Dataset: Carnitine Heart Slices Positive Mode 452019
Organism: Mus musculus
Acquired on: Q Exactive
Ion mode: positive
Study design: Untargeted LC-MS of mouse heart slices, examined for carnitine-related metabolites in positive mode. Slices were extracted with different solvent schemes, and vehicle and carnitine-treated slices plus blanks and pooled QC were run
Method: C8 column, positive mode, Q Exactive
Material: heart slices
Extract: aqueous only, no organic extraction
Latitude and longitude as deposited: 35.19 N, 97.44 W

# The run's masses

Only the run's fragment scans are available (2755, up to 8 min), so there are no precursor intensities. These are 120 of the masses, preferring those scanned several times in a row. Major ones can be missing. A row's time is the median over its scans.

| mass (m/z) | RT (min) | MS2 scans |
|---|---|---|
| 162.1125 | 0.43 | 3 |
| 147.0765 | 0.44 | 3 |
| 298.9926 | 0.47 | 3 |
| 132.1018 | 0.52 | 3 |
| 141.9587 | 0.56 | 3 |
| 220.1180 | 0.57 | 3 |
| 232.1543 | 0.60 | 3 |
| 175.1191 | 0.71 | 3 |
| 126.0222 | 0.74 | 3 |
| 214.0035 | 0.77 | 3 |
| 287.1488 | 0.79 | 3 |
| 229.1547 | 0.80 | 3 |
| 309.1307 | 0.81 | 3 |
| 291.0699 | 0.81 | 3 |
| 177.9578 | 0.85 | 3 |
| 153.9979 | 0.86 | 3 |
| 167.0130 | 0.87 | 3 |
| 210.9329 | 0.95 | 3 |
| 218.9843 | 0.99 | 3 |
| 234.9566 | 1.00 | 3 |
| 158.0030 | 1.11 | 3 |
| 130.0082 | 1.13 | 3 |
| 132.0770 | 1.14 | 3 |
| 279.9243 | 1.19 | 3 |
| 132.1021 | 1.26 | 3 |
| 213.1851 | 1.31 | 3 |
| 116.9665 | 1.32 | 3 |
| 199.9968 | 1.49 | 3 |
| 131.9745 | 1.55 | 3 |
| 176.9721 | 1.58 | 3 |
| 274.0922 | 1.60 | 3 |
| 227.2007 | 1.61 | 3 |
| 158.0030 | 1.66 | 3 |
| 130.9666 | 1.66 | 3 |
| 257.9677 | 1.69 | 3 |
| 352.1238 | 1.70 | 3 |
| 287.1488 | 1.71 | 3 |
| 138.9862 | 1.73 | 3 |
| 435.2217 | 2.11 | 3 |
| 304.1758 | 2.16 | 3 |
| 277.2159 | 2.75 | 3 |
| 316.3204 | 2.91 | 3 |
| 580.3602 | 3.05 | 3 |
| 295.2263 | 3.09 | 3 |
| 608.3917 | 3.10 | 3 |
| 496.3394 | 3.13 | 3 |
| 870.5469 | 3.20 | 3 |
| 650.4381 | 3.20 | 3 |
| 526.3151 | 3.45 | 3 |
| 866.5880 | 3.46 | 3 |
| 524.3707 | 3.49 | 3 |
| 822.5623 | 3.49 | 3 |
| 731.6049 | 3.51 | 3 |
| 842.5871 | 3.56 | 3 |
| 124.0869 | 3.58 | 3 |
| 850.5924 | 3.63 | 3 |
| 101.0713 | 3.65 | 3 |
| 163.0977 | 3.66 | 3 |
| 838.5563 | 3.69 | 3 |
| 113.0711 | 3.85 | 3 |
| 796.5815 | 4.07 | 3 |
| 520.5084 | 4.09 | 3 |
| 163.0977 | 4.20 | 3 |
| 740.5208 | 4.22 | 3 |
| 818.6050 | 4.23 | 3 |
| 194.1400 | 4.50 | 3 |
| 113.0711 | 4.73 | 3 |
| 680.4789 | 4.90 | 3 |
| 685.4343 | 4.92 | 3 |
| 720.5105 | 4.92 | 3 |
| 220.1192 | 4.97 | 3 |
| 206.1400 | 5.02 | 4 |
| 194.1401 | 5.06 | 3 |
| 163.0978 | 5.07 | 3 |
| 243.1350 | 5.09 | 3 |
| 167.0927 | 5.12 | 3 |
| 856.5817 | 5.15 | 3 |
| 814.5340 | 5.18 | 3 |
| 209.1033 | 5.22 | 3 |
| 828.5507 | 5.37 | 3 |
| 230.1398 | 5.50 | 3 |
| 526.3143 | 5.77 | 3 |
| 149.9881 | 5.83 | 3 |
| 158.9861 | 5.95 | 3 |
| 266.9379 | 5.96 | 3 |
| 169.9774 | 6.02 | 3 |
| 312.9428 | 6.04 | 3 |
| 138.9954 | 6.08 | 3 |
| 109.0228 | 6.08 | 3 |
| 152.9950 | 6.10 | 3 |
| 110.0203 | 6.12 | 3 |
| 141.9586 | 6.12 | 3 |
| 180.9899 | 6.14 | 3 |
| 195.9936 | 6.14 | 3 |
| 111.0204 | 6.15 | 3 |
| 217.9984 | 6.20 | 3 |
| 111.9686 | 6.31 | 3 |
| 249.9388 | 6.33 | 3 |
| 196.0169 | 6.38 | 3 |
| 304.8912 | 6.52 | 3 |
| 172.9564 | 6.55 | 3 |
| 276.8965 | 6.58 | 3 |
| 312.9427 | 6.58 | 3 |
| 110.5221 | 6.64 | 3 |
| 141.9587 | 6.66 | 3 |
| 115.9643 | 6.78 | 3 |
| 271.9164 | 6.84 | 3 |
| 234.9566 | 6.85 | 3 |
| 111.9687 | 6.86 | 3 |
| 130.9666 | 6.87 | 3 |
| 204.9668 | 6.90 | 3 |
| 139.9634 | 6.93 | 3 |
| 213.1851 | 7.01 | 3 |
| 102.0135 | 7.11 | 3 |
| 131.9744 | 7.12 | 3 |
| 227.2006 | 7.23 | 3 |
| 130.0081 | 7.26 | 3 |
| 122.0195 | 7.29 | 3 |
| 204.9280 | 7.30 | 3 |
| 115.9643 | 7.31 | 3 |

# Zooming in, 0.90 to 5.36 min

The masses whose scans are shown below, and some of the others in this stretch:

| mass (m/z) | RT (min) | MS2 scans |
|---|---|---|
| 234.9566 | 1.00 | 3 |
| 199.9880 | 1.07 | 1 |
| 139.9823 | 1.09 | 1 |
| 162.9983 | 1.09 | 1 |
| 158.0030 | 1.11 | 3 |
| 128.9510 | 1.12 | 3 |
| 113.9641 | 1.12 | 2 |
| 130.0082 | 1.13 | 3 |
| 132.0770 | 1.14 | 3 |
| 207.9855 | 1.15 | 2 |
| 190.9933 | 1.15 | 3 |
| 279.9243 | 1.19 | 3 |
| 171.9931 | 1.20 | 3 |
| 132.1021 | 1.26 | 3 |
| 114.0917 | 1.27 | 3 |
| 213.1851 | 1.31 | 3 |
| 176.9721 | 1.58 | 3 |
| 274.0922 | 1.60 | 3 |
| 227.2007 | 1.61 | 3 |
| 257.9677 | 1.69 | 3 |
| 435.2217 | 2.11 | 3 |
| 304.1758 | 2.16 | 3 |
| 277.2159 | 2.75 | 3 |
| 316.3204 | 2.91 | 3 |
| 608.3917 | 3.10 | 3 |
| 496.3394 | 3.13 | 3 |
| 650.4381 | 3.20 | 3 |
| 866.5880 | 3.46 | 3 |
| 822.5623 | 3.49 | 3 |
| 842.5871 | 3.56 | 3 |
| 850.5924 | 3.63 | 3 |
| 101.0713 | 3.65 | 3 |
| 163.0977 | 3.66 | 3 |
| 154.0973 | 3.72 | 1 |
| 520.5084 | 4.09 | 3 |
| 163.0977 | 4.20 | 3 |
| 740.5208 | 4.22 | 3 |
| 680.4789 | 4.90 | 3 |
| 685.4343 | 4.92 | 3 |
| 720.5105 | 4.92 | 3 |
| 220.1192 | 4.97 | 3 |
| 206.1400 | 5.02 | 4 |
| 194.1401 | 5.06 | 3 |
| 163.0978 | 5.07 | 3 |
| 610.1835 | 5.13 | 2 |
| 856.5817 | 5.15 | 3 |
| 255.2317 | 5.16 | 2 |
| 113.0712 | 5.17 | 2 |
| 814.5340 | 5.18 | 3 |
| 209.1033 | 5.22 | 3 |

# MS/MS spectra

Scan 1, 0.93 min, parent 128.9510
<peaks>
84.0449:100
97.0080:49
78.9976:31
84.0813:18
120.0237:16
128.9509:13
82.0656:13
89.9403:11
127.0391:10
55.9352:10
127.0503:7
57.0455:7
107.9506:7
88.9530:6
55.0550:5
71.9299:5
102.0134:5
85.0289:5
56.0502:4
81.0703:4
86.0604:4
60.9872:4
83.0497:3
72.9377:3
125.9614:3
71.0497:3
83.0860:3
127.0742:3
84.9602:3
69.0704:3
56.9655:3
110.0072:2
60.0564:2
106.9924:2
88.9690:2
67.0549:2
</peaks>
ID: Unassigned.

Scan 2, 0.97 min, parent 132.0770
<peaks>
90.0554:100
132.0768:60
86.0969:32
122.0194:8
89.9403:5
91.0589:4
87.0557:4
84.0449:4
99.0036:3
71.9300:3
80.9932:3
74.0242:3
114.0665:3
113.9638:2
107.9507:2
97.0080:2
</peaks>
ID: Likely Creatine, CN(CC(=O)O)C(=N)N (C4H9N3O2, [M+H]+). Confidence 0.82.
Fragment ions:
  132.0768: precursor
  90.0554: C3H8NO2+ loss of CH2N2
Chance of each structure for C4H9N3O2 [M+H]+:
  Creatine, CN(CC(=O)O)C(=N)N: 0.82
  not listed: 0.18

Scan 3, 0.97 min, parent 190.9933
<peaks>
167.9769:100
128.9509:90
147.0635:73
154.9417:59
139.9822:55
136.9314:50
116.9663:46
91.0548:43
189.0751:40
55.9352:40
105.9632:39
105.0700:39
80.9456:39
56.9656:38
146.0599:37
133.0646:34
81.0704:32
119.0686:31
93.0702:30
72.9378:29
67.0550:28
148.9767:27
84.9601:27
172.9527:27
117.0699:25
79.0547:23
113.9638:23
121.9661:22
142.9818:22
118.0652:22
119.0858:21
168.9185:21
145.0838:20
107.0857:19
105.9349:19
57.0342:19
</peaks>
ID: Reads as inorganic or metal-containing ion. Confidence 0.80.

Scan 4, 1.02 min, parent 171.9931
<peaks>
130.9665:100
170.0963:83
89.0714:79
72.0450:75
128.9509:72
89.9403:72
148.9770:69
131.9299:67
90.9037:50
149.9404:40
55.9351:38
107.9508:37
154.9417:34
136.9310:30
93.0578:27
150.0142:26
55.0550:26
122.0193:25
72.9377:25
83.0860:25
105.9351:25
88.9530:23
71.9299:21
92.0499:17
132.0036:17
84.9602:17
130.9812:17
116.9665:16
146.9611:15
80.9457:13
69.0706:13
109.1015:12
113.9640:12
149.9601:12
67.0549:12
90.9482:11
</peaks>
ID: Reads as inorganic or metal-containing ion. A better scan would help confirm this. Confidence 0.78.

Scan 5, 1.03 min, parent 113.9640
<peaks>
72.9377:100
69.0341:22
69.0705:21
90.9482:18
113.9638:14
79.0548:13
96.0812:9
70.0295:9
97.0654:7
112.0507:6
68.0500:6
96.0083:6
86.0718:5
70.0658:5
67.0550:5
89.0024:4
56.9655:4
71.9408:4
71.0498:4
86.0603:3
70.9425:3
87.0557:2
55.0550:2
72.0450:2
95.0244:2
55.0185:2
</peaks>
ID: Probably not a sample metabolite as such: iron adduct ion, FeC2H4NO+. A better scan would help confirm this. Confidence 0.89.

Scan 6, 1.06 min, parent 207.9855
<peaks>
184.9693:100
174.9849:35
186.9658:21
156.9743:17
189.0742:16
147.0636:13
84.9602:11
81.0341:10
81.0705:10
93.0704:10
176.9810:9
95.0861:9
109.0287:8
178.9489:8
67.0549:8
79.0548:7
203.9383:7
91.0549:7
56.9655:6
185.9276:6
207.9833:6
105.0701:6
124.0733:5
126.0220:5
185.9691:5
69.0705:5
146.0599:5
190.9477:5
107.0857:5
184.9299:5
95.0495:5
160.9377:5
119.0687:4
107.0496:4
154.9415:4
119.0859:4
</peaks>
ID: No confident match or formula.

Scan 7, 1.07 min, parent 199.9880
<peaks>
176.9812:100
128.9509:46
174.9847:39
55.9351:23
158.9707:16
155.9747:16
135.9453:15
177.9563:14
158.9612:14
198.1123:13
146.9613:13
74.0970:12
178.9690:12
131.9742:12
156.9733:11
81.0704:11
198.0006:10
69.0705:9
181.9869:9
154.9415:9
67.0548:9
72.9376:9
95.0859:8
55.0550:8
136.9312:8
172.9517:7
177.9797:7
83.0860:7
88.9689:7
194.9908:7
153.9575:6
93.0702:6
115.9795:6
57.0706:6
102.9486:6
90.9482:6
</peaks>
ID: Reads as inorganic or metal-containing ion. Confidence 0.80.

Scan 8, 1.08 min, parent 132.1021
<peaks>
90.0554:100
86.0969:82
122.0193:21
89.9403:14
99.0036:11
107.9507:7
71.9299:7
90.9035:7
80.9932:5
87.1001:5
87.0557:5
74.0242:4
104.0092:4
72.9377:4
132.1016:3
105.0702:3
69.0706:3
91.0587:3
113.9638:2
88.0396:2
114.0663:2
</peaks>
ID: Ion C6H14NO2+, likely [M+H]+ of C6H13NO2; structure open. A better scan would help confirm this. Confidence 0.87.
Fragment ions:
  132.1016: precursor
  90.0554: C3H8NO2+ loss of C3H6
  86.0969: C5H12N+ loss of CH2O2
  74.0242: C2H4NO2+ loss of C4H10
Chance of each structure for C6H13NO2 [M+H]+:
  Leucine, CC(C)CC(N)C(=O)O: 0.10
  2-(propan-2-ylamino)propanoic acid, CC(C)NC(C)C(=O)O: 0.03
  not listed: 0.87

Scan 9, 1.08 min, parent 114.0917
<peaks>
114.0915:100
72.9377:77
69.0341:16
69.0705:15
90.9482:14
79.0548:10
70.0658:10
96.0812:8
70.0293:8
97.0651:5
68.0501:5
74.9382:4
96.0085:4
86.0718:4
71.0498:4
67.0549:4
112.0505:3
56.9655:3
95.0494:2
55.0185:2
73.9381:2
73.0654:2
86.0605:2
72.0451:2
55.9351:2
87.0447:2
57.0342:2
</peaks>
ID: Ion C6H12NO+, likely [M+H]+ of C6H11NO; structure open.

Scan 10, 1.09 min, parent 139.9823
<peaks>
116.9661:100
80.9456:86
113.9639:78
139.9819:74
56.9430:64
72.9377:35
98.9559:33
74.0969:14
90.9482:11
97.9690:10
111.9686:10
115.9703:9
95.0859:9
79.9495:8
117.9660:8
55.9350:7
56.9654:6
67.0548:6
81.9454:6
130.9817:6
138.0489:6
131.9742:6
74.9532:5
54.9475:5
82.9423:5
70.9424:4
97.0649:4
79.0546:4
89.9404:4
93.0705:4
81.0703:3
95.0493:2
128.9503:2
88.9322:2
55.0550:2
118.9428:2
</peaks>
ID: Reads as inorganic or metal-containing ion. Confidence 0.80.

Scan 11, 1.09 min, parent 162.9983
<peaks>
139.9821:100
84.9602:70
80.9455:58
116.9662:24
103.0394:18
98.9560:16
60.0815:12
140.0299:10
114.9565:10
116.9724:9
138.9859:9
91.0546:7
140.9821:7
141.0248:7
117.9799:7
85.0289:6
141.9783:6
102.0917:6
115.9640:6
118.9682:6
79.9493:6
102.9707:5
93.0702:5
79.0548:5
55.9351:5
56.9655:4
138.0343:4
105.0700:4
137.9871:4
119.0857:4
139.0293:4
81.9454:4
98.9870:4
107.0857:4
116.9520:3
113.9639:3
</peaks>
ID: Reads as inorganic or metal-containing ion. Confidence 0.80.

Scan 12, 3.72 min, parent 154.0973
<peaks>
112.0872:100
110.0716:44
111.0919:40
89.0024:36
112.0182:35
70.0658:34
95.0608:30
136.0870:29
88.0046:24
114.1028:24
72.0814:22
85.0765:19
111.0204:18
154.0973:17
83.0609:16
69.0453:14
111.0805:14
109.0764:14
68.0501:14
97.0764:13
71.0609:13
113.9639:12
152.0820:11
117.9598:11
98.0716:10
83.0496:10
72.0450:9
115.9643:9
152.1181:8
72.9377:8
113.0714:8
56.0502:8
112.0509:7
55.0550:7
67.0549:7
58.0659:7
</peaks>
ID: Ion C7H12N3O+, likely [M+H]+ of C7H11N3O; structure open. Confidence 0.84.
Fragment ions:
  154.0973: precursor
  136.0870: C7H10N3+ loss of H2O
  113.0714: C5H9N2O+ loss of C2H3N
  112.0872: C5H10N3+ loss of C2H2O
  112.0509: C4H6N3O+ loss of C3H6
  111.0919: C6H11N2+ loss of HNCO
  110.0716: C5H8N3+ loss of C2H4O
  109.0764: C6H9N2+ loss of CH3NO
  98.0716: C4H8N3+ loss of C3H4O
  97.0764: C5H9N2+ loss of C2H3NO
  95.0608: C5H7N2+ loss of C2H5NO
  85.0765: C4H9N2+ loss of C3H3NO
  83.0609: C4H7N2+ loss of C3H5NO
  83.0496: C5H7O+ loss of C2H5N3
  72.0814: C4H10N+ loss of C3H2N2O
  72.0450: C3H6NO+ loss of C4H6N2
  71.0609: C3H7N2+ loss of C4H5NO
  70.0658: C4H8N+ loss of C3H4N2O
  69.0453: C3H5N2+ loss of C4H7NO
  68.0501: C4H6N+ loss of C3H6N2O
  67.0549: C5H7+ loss of C2H5N3O
  58.0659: C3H8N+ loss of C4H4N2O
  56.0502: C3H6N+ loss of C4H6N2O
  55.0550: C4H7+ loss of C3H5N3O
Chance of each structure for C7H11N3O [M+H]+:
  N-Acetylhistamine, CC(=O)NCCc1c[nH]cn1: 0.23
  not listed: 0.77

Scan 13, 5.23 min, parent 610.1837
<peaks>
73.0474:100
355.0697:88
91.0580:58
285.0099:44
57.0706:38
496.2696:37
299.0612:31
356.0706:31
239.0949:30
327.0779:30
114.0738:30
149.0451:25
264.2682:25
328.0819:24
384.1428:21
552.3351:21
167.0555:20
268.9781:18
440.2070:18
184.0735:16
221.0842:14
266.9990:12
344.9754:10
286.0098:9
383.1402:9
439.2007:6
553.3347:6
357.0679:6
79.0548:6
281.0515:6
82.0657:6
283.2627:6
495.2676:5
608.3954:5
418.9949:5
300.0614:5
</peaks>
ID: Reads as siloxane background ion. Confidence 0.95.

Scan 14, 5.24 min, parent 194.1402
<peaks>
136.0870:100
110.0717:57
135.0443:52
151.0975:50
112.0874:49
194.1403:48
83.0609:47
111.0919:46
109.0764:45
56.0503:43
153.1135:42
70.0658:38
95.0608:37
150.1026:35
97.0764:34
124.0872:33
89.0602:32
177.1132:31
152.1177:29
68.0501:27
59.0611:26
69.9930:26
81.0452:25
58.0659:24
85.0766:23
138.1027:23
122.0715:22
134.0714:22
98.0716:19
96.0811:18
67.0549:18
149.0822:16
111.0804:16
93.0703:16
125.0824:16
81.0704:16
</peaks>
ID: Ion formula probably C9H16N5+. Confidence 0.57.
Fragment ions:
  194.1403: precursor
  153.1135: C7H13N4+ loss of C2H3N
  152.1177: C8H14N3+ loss of CH2N2
  151.0975: C7H11N4+ loss of C2H5N
  150.1026: C8H12N3+ loss of CH4N2
  149.0822: C7H9N4+ loss of C2H7N
  138.1027: C7H12N3+ loss of C2H4N2
  136.0870: C7H10N3+ loss of C2H6N2
  134.0714: C7H8N3+ loss of C2H8N2
  125.0824: C5H9N4+ loss of C4H7N
  124.0872: C6H10N3+ loss of C3H6N2
  122.0715: C6H8N3+ loss of C3H8N2
  112.0874: C5H10N3+ loss of C4H6N2
  111.0919: C6H11N2+ loss of C3H5N3
  110.0717: C5H8N3+ loss of C4H8N2
  109.0764: C6H9N2+ loss of C3H7N3
  98.0716: C4H8N3+ loss of C5H8N2
  97.0764: C5H9N2+ loss of C4H7N3
  96.0811: C6H10N+ loss of C3H6N4
  95.0608: C5H7N2+ loss of C4H9N3
  85.0766: C4H9N2+
  83.0609: C4H7N2+
  81.0704: C6H9+
  81.0452: C4H5N2+
  70.0658: C4H8N+
  68.0501: C4H6N+
  67.0549: C5H7+
  59.0611: C2H7N2+
  58.0659: C3H8N+
  56.0503: C3H6N+

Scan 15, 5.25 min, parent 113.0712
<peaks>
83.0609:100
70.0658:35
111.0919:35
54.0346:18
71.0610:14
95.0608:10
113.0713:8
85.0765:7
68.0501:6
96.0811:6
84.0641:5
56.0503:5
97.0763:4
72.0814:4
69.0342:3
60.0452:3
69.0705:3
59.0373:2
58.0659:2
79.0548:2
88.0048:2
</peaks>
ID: Ion C5H9N2O+, likely [M+H]+ of C5H8N2O; structure open. Confidence 0.74.
Fragment ions:
  113.0713: precursor
  95.0608: C5H7N2+ loss of H2O
  85.0765: C4H9N2+ loss of CO
  83.0609: C4H7N2+ loss of CH2O
  71.0610: C3H7N2+ loss of C2H2O
  70.0658: C4H8N+ loss of HNCO
  68.0501: C4H6N+ loss of CH3NO
  56.0503: C3H6N+ loss of C2H3NO
  54.0346: C3H4N+ loss of C2H5NO
Chance of each structure for C5H8N2O [M+H]+:
  2H-pyrimidin-1-ylmethanol, OCN1C=CC=NC1: 0.05
  3-(2-oxoethylamino)propanenitrile, N#CCCNCC=O: 0.05
  not listed: 0.90

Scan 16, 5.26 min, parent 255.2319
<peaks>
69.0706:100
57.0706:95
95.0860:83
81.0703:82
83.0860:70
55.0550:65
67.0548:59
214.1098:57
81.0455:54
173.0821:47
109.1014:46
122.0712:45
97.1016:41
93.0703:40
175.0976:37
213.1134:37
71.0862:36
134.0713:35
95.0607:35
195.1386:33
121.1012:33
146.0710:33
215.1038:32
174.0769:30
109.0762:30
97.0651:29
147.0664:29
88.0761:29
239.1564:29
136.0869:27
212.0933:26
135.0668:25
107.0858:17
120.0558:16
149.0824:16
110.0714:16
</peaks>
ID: Ion C16H31O2+, likely [M+H]+ of C16H30O2; structure open. Confidence 0.71.
Fragment ions:
  121.1012: C9H13+
  109.1014: C8H13+
  107.0858: C8H11+
  97.1016: C7H13+
  97.0651: C6H9O+
  95.0860: C7H11+
  93.0703: C7H9+
  83.0860: C6H11+
  81.0703: C6H9+
  71.0862: C5H11+
  69.0706: C5H9+
  67.0548: C5H7+
  57.0706: C4H9+
  55.0550: C4H7+

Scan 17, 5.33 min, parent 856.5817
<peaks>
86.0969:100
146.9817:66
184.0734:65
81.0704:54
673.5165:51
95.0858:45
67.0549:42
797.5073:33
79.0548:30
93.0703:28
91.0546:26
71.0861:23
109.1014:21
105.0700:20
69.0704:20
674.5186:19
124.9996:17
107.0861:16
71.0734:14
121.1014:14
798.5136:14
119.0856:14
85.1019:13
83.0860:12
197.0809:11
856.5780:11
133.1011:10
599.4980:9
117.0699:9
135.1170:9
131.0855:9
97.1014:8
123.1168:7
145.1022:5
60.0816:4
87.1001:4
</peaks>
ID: Ion C48H84NNaO8P+, likely [M+Na]+ of C48H84NO8P; structure open. A better scan would help confirm this. Confidence 0.85.
Fragment ions:
  856.5780: precursor
  197.0809: C10H13O4+
  146.9817: C2H5NaO4P+
  145.1022: C11H13+
  135.1170: C10H15+
  133.1011: C10H13+
  131.0855: C10H11+
  123.1168: C9H15+
  121.1014: C9H13+
  119.0856: C9H11+
  117.0699: C9H9+
  109.1014: C8H13+
  107.0861: C8H11+
  105.0700: C8H9+
  97.1014: C7H13+
  95.0858: C7H11+
  93.0703: C7H9+
  91.0546: C7H7+
  86.0969: C5H12N+
  85.1019: C6H13+
  83.0860: C6H11+
  81.0704: C6H9+
  79.0548: C6H7+
  71.0861: C5H11+
  69.0704: C5H9+
  67.0549: C5H7+
  60.0816: C3H10N+

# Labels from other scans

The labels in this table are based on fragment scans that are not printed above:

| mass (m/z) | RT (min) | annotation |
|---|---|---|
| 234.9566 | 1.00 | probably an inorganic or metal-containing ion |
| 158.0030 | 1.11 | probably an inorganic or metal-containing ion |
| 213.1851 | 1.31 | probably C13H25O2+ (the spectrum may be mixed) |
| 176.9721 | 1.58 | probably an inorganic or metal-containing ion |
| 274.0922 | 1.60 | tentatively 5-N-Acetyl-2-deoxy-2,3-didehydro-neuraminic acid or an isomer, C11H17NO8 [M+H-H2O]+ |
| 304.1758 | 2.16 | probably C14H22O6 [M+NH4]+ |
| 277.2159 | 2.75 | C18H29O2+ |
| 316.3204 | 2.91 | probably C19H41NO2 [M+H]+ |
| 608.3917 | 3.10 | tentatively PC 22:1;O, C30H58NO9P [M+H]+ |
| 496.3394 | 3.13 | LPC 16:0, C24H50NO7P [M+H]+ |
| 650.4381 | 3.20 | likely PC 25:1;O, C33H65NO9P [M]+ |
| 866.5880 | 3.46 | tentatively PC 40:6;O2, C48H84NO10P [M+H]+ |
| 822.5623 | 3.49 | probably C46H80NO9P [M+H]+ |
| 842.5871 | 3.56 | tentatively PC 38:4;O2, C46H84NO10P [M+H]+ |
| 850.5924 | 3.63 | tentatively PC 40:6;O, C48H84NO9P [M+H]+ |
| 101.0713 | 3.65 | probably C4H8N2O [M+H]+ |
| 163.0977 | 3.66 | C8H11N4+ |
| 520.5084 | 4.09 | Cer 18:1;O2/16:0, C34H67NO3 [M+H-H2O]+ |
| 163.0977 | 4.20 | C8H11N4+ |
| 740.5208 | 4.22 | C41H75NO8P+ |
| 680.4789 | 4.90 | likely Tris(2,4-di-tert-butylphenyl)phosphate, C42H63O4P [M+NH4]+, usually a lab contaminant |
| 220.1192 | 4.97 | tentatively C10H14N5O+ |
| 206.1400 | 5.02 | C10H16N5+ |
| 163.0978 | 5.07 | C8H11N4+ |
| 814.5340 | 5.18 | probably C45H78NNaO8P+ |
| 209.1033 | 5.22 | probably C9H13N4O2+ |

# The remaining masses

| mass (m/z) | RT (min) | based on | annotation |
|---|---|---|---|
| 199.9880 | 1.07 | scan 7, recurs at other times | probably an inorganic or metal-containing ion (perhaps background, or a peak's tail) |
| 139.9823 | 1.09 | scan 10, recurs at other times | probably an inorganic or metal-containing ion (perhaps background, or a peak's tail) |
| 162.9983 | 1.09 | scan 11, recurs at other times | probably an inorganic or metal-containing ion (perhaps background, or a peak's tail) |
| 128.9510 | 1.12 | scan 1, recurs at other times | unknown (perhaps background, or a peak's tail) |
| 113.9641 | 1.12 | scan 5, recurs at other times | probably an iron adduct ion (perhaps background, or a peak's tail) |
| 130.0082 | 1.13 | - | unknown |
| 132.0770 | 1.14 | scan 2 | likely Creatine, C4H9N3O2 [M+H]+ |
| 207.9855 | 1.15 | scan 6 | unknown |
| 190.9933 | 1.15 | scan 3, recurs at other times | probably an inorganic or metal-containing ion (perhaps background, or a peak's tail) |
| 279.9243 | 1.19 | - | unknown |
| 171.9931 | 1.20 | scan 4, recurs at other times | probably an inorganic or metal-containing ion (perhaps background, or a peak's tail) |
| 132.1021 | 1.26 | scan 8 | probably C6H13NO2 [M+H]+ |
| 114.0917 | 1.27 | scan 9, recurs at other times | probably C6H11NO [M+H]+ (perhaps background, or a peak's tail) |
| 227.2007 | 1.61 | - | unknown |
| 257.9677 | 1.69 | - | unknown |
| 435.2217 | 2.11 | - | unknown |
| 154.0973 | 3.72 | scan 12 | probably C7H11N3O [M+H]+ |
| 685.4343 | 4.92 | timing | probably [M+Na]+ of the molecule that gives 680.4789 (likely Tris(2,4-di-tert-butylphenyl)phosphate), usually a lab contaminant |
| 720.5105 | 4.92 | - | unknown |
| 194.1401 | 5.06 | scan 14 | tentatively C9H16N5+ |
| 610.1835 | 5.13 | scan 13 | probably a siloxane background ion |
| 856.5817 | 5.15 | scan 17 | probably C48H84NO8P [M+Na]+ |
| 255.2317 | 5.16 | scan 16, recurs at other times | probably C16H30O2 [M+H]+ (perhaps background, or a peak's tail) |
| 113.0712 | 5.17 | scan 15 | probably C5H8N2O [M+H]+ |

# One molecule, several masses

- At 4.90 min, 2 masses probably come from one molecule, likely Tris(2,4-di-tert-butylphenyl)phosphate (C42H63O4P), usually a lab contaminant: 680.4789 [M+NH4]+ and 685.4343 [M+Na]+.